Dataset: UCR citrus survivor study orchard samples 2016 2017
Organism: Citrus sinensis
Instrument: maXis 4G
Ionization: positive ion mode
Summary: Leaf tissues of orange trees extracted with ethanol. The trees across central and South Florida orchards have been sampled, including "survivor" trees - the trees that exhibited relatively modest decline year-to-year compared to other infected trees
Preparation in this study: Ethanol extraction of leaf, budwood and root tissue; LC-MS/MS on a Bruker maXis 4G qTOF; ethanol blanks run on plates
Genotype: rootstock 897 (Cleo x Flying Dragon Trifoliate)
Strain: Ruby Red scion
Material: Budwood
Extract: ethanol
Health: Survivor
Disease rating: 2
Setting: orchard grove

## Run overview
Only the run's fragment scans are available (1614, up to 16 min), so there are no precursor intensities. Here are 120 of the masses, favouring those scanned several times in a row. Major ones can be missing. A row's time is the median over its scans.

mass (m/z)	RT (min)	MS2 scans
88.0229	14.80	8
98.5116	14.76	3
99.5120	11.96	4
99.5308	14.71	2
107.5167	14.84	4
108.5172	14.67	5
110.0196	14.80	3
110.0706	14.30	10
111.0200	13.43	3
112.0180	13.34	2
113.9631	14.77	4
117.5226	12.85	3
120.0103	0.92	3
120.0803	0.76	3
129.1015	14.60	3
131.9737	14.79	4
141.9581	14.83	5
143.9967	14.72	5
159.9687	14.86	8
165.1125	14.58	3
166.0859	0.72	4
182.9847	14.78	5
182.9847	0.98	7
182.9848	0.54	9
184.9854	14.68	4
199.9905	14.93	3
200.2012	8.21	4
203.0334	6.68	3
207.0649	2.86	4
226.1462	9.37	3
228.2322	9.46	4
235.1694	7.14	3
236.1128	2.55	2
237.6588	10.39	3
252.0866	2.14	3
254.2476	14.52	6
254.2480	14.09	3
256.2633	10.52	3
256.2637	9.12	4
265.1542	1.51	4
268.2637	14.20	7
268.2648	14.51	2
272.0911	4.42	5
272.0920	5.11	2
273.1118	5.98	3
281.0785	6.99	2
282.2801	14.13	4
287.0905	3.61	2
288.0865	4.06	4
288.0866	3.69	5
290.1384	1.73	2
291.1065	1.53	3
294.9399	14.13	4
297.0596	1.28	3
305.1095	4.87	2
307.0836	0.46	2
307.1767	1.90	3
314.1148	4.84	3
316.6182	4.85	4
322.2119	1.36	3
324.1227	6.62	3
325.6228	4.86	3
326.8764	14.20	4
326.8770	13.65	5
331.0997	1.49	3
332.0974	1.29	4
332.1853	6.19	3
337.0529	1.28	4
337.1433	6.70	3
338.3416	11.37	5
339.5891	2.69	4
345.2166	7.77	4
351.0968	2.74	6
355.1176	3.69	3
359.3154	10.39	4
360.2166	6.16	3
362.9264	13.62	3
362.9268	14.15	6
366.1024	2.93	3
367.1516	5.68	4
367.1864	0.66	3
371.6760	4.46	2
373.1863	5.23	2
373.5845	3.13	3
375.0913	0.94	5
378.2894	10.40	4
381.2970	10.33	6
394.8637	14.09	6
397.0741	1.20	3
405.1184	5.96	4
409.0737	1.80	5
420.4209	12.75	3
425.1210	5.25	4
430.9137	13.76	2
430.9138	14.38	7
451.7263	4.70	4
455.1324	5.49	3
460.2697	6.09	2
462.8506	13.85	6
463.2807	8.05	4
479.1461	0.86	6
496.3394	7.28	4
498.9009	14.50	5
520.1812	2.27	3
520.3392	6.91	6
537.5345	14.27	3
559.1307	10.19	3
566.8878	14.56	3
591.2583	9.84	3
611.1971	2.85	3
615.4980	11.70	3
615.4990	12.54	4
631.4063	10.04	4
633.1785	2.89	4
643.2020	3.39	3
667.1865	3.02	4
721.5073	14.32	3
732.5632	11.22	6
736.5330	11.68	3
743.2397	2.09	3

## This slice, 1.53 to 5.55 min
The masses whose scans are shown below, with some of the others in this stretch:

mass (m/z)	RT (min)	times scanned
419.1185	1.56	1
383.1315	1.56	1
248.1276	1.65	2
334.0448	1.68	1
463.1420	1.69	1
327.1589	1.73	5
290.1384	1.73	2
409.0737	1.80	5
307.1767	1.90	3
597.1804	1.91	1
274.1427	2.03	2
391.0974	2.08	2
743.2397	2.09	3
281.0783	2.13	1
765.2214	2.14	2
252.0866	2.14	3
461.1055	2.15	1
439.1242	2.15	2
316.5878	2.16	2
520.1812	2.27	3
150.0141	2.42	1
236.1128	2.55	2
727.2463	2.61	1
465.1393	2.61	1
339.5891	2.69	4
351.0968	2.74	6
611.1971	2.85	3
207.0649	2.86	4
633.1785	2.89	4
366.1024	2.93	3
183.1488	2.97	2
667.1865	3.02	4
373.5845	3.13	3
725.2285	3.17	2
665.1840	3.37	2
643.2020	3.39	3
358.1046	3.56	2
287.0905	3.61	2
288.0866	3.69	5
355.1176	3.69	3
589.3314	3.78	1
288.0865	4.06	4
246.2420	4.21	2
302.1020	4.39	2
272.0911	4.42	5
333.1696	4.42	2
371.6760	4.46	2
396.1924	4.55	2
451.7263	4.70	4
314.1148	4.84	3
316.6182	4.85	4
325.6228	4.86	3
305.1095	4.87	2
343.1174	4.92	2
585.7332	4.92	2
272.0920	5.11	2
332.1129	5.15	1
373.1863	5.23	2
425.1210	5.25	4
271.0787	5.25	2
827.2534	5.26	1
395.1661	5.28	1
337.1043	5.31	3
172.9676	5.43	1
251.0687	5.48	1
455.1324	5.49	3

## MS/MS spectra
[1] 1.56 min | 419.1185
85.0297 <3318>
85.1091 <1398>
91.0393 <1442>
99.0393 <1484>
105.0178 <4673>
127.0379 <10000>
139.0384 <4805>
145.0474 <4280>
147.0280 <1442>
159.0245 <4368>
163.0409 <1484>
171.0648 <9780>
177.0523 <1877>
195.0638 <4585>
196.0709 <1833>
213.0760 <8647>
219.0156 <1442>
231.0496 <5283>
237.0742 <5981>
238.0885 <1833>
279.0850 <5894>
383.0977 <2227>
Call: Likely formula C17H22O12 ([M+H]+, ion C17H23O12+). (p = 0.94). Class: Organooxygen compounds.
Peak assignments:
- 91.0393 C3H7O3+
- 105.0178 C3H5O4+
- 127.0379 C6H7O3+
- 139.0384 C7H7O3+
- 147.0280 C5H7O5+
- 171.0648 C8H11O4+
- 195.0638 C10H11O4+
- 213.0760 C10H13O5+
- 231.0496 C9H11O7+ (C8H12O5 lost)
- 237.0742 C12H13O5+ (C5H10O7 lost)
- 279.0850 C14H15O6+ (C3H8O6 lost)
- 383.0977 C17H19O10+ (2 H2O lost)
Chance of each structure for C17H22O12 [M+H]+:
- COc1cc(OC2OC(COC(=O)CC(=O)O)C(O)C(O)C2O)cc(OC)c1O (in silico), p=0.10
- COc1cc(OC2OC(COC(=O)CC(=O)O)C(O)C(O)C2O)cc(O)c1OC (in silico), p=0.03
- not listed, p=0.87

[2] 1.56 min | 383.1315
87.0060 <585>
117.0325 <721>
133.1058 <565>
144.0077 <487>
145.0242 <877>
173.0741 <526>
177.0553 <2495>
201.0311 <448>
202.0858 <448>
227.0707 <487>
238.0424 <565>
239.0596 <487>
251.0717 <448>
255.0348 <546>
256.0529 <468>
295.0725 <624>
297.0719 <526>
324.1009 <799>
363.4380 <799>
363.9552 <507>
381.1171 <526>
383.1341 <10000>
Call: Tentative composition C18H23O9+. This spectrum alone may not be enough to confirm it.

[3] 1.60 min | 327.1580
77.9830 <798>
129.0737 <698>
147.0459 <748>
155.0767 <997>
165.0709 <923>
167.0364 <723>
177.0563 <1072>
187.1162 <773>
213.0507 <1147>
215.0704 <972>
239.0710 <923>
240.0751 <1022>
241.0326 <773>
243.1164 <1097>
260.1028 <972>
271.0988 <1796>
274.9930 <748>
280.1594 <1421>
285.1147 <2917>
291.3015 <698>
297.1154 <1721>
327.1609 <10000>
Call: Tentative composition C20H23O4+.

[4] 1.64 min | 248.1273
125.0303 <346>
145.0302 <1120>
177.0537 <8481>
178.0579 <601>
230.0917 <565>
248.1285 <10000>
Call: The ion is C14H18NO3+. This ion alone may not settle the call. (p = 0.91).
Peak assignments:
- 177.0537 C10H9O3+ (C4H9N lost)
- 248.1285 C14H18NO3+ (precursor)

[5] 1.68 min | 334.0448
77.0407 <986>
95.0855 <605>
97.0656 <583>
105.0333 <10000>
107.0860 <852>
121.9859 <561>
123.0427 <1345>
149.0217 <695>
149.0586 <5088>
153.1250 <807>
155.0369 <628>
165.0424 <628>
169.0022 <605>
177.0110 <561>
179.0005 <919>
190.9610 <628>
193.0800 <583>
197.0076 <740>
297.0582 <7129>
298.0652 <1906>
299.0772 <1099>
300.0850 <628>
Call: Fragments with one fitting formula: 107.0860 C8H11+, 97.0656 C6H9O+, 95.0855 C7H11+. Ranked ion formulas (unconfirmed): C12H17ClN3O2S2+ 0.18. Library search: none.

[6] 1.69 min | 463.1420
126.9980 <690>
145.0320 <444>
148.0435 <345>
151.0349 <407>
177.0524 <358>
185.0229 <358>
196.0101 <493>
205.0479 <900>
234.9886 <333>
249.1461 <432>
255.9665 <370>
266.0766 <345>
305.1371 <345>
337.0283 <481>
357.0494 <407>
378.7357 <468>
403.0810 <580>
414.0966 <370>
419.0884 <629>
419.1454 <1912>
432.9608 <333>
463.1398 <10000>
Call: Tentative composition C17H28NaO13+. This ion alone may not settle the call.

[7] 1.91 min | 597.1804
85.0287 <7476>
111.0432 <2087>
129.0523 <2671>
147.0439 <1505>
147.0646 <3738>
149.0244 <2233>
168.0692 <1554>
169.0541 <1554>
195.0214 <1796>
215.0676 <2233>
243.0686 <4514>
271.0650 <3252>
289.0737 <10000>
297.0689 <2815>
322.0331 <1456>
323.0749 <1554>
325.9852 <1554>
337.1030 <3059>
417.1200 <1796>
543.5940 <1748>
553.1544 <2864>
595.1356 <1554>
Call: Likely formula C27H32O15 ([M+H]+, ion C27H33O15+). (p = 0.99).
Peak assignments:
- 85.0287 C4H5O2+
- 111.0432 C6H7O2+
- 147.0439 C9H7O2+
- 147.0646 C6H11O4+
- 243.0686 C7H15O9+
- 271.0650 C8H15O10+
- 289.0737 C8H17O11+
- 323.0749 C15H15O8+
- 337.1030 C20H17O5+
- 553.1544 C25H29O14+ (C2H4O lost)

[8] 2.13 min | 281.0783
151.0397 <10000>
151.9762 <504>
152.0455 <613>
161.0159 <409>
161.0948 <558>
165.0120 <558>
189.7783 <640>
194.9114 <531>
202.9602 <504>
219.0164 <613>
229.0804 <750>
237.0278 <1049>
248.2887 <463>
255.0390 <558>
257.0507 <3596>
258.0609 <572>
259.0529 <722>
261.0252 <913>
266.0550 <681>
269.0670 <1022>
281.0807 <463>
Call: The ion is C15H14NaO4+. This ion alone may not settle the call. (p = 0.95).
Peak assignments:
- 151.0397 C8H7O3+ (C7H7NaO lost)
- 161.0948 C11H13O+ (C4HNaO3 lost)
- 281.0807 C15H14NaO4+ (precursor)

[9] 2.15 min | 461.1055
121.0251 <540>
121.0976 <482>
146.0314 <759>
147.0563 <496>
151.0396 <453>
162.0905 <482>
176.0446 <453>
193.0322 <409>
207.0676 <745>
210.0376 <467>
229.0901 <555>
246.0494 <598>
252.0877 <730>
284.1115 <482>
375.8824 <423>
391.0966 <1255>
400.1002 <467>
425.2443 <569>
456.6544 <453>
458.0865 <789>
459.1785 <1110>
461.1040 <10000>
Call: The ion is C20H22NaO11+. This ion alone may not settle the call.

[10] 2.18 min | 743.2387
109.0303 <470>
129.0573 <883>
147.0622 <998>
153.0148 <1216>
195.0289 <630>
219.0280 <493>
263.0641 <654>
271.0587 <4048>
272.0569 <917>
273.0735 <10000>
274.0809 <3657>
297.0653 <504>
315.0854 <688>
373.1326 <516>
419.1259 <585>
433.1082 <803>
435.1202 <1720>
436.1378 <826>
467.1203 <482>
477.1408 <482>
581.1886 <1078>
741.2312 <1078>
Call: Likely formula C33H42O19 ([M+H]+, ion C33H43O19+). (p = 0.93). Class: Flavonoids.
Peak assignments:
- 195.0289 C9H7O5+
- 219.0280 C11H7O5+
- 271.0587 C15H11O5+
- 273.0735 C15H13O5+
- 315.0854 C17H15O6+
- 373.1326 C13H25O12+
- 433.1082 C21H21O10+

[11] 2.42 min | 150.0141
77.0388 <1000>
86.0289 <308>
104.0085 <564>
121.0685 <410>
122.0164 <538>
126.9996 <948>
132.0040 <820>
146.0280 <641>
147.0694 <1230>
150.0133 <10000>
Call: Mass differences fit H2O to 132.0040, CH2O2 to 104.0085. Fragments with one fitting formula: 77.0388 C6H5+. Formula: undetermined. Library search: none.

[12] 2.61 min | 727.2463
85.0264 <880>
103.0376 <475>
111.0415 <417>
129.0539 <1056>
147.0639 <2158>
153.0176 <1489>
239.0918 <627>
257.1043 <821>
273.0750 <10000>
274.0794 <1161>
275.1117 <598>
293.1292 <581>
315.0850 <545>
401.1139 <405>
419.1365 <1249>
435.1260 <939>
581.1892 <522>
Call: Likely formula C33H42O18 ([M+H]+, ion C33H43O18+). (p = 0.96).
Peak assignments:
- 103.0376 C4H7O3+
- 129.0539 C6H9O3+
- 147.0639 C6H11O4+
- 153.0176 C7H5O4+
- 239.0918 C12H15O5+
- 273.0750 C15H13O5+
- 275.1117 C12H19O7+
- 293.1292 C23H17+
- 315.0850 C17H15O6+
- 419.1365 C14H27O14+
- 435.1260 C21H23O10+
- 581.1892 C27H33O14+ (C6H10O4 lost)
Chance of each structure for C33H42O18 [M+H]+:
- Naringin 6''-rhamnoside, CC1OC(OCC2OC(Oc3cc(O)c4c(c3)OC(c3ccc(O)cc3)CC4=O)C(OC3OC(C)C(O)C(O)C3O)C(O)C2O)C(O)C(O)C1O, p=0.16
- CC1OC(OC2C(OC3C(Oc4cc(O)c5c(c4)OC(c4ccc(O)cc4)CC5=O)OC(CO)C(O)C3O)OC(C)C(O)C2O)C(O)C(O)C1O (in silico), p=0.04
- not listed, p=0.80

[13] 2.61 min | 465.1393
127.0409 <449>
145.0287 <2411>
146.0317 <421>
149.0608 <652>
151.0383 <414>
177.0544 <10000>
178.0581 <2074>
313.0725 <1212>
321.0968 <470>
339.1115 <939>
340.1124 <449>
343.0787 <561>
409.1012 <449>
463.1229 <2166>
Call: Likely formula C22H24O11 ([M+H]+, ion C22H25O11+). (p = 0.95).
Peak assignments:
- 145.0287 C9H5O2+
- 151.0383 C8H7O3+
- 177.0544 C10H9O3+
- 321.0968 C16H17O7+ (C6H8O4 lost)
- 343.0787 C18H15O7+ (C4H10O4 lost)
Chance of each structure for C22H24O11 [M+H]+:
- COc1cc(C=CC(=O)OCC2OC(Oc3c(C)occc3=O)C(O)C(O)C2O)ccc1O, p=0.49
- not listed, p=0.51

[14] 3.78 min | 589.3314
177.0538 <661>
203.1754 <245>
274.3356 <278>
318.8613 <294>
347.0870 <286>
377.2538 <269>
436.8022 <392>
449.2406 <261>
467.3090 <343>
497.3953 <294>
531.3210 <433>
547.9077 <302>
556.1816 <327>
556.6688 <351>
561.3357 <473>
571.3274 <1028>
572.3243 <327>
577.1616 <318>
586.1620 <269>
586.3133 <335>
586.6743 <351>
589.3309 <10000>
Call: The ion is C27H46N6NaO7+. This ion alone may not settle the call.

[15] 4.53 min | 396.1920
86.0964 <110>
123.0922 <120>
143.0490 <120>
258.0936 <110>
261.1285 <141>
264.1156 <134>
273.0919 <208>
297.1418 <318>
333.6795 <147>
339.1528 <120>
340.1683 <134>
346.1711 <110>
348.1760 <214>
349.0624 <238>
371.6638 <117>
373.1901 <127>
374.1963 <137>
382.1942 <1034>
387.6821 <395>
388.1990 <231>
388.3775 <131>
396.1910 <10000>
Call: Fragments with one fitting formula: 123.0922 C7H11N2+, 86.0964 C5H12N+. Formula: undetermined. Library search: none.

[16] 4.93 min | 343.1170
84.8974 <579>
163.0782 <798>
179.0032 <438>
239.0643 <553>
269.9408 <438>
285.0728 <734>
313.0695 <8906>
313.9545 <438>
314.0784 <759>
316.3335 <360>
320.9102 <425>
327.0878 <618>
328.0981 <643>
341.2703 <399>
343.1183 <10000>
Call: Likely formula C19H18O6 ([M+H]+, ion C19H19O6+). (p = 0.91).
Peak assignments:
- 285.0728 C16H13O5+ (C3H6O lost)
- 313.0695 C17H13O6+ (C2H6 lost)
- 327.0878 C18H15O6+ (CH4 lost)
- 343.1183 C19H19O6+ (precursor)

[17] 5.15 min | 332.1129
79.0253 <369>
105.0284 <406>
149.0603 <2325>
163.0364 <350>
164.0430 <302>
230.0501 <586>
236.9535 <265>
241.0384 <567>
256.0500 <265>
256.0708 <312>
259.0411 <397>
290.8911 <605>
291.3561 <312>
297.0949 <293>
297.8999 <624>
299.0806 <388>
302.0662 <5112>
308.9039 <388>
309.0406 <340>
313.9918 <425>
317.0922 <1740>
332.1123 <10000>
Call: Likely formula C17H17NO6 ([M+H]+, ion C17H18NO6+). (p = 0.91).
Peak assignments:
- 149.0603 C9H9O2+ (C8H9NO4 lost)
- 302.0662 C15H12NO6+ (C2H6 lost)
- 332.1123 C17H18NO6+ (precursor)
Chance of each structure for C17H17NO6 [M+H]+:
- Citibrasine, COc1c(OC)c(OC)c2c(c1O)c(=O)c1cccc(O)c1n2C, p=0.20
- Atalafoline, COc1ccc2c(=O)c3c(O)c(OC)c(O)cc3n(C)c2c1OC, p=0.03
- not listed, p=0.77

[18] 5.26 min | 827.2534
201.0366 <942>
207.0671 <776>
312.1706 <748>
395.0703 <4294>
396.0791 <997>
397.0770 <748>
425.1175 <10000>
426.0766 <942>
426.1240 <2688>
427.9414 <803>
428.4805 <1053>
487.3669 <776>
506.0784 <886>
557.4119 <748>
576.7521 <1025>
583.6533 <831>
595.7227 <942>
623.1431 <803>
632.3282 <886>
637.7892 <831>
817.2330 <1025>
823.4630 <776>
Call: Tentative composition C42H44NaO16+. This ion alone may not settle the call. (p = 0.58).
Peak assignments:
- 201.0366 C6H10NaO6+
- 623.1431 C31H27O14+

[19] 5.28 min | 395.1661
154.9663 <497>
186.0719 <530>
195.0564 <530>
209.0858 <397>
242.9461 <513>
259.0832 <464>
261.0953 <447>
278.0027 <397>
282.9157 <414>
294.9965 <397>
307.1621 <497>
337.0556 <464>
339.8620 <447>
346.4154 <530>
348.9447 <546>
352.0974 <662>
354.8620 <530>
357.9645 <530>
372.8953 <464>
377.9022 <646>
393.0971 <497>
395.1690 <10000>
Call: Tentative composition C19H24N4NaO4+. This ion alone may not settle the call.

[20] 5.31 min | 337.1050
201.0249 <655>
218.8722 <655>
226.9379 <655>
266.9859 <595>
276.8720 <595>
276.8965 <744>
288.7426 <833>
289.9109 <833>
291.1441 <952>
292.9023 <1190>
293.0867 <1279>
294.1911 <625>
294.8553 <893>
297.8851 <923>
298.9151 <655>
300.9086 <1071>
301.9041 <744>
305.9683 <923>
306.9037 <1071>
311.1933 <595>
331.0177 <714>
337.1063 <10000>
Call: Tentative composition C18H18NaO5+. This ion alone may not settle the call.

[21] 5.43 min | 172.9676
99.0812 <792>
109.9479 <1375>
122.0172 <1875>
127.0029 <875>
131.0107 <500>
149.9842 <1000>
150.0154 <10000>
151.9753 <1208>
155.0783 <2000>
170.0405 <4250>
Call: Formula: undetermined. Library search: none.

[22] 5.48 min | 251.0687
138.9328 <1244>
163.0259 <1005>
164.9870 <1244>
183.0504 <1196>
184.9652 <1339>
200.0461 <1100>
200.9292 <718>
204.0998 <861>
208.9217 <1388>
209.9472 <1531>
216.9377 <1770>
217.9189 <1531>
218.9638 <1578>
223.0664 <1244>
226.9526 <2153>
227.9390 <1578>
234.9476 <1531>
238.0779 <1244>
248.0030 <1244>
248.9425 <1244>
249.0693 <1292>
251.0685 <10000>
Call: Tentative composition C14H12NaO3+. A better scan would help confirm this. Some main peaks are unassigned, so the spectrum may be mixed.

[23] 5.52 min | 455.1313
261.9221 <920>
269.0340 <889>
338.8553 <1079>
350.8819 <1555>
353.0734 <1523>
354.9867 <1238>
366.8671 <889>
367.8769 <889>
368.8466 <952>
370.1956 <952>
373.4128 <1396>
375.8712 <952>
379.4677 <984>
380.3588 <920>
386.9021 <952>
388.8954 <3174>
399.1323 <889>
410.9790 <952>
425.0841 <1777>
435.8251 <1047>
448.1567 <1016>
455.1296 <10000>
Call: Tentative composition C22H24NaO9+. A better scan would help confirm this. Some main peaks are unassigned, so the spectrum may be mixed.

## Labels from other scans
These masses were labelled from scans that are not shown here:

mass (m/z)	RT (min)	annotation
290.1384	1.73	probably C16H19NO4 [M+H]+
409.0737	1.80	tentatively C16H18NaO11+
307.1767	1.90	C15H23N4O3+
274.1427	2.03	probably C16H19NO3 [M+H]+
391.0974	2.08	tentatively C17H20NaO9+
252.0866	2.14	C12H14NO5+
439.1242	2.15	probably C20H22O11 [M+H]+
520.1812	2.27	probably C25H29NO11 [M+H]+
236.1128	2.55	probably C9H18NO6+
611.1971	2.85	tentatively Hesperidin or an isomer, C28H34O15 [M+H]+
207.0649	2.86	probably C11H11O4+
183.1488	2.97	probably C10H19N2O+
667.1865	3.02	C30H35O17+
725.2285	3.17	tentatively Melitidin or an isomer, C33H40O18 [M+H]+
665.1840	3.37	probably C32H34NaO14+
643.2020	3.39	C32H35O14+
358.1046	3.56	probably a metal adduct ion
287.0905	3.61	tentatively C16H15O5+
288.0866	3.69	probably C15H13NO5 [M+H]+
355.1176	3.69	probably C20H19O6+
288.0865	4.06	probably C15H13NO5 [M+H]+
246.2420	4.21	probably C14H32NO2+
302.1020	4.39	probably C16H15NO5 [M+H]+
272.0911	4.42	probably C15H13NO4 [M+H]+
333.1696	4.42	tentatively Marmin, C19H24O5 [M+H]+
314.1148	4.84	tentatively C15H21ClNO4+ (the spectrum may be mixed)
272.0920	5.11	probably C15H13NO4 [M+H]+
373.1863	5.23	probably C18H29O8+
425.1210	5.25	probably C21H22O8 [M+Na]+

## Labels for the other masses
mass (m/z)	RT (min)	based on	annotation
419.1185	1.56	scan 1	probably C17H22O12 [M+H]+
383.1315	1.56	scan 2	tentatively C18H23O9+
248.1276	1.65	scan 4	probably C14H18NO3+
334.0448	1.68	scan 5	unlabelled
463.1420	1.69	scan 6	tentatively C17H28NaO13+
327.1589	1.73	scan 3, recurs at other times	tentatively C20H23O4+ (perhaps background, or a peak's tail)
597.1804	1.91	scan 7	probably C27H32O15 [M+H]+
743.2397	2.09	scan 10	probably C33H42O19 [M+H]+
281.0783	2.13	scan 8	probably C15H14NaO4+
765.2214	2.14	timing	probably [M+Na]+ of the molecule that gives 743.2397 (C33H42O19)
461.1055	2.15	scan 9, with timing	probably [M+Na]+ of the molecule that gives 439.1242 (C20H22O11)
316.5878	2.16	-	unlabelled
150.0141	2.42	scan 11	unlabelled
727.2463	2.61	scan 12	probably C33H42O18 [M+H]+
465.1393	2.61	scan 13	probably C22H24O11 [M+H]+
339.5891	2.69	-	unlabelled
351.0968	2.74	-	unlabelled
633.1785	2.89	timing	probably [M+Na]+ of the molecule that gives 611.1971 (tentatively Hesperidin or an isomer)
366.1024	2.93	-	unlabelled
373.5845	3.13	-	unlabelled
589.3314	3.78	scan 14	probably C27H46N6NaO7+
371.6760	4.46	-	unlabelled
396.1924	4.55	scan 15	unlabelled
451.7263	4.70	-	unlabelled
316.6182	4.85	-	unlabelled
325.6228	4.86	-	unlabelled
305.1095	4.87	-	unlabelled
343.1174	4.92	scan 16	probably C19H18O6 [M+H]+
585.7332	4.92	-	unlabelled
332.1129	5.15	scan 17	probably C17H17NO6 [M+H]+
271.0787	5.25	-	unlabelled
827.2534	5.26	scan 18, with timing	probably [2M+Na]+ of the molecule that gives 425.1210 (C21H22O8)
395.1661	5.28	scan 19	tentatively C19H24N4NaO4+
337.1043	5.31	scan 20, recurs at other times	tentatively C18H18NaO5+ (perhaps background, or a peak's tail)
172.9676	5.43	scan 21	unlabelled
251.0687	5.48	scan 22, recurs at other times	tentatively C14H12NaO3+ (the spectrum may be mixed) (perhaps background, or a peak's tail)
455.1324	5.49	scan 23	tentatively C22H24NaO9+ (the spectrum may be mixed)

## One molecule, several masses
- At 2.09 min, 2 masses probably come from one molecule, C33H42O19: 743.2397 [M+H]+ and 765.2214 [M+Na]+.
- At 2.15 min, 2 masses probably come from one molecule, C20H22O11: 439.1242 [M+H]+ and 461.1055 [M+Na]+.
- At 2.85 min, 2 masses probably come from one molecule, tentatively Hesperidin or an isomer (C28H34O15): 611.1971 [M+H]+ and 633.1785 [M+Na]+.
- At 5.25 min, 2 masses probably come from one molecule, C21H22O8: 425.1210 [M+Na]+ and 827.2534 [2M+Na]+.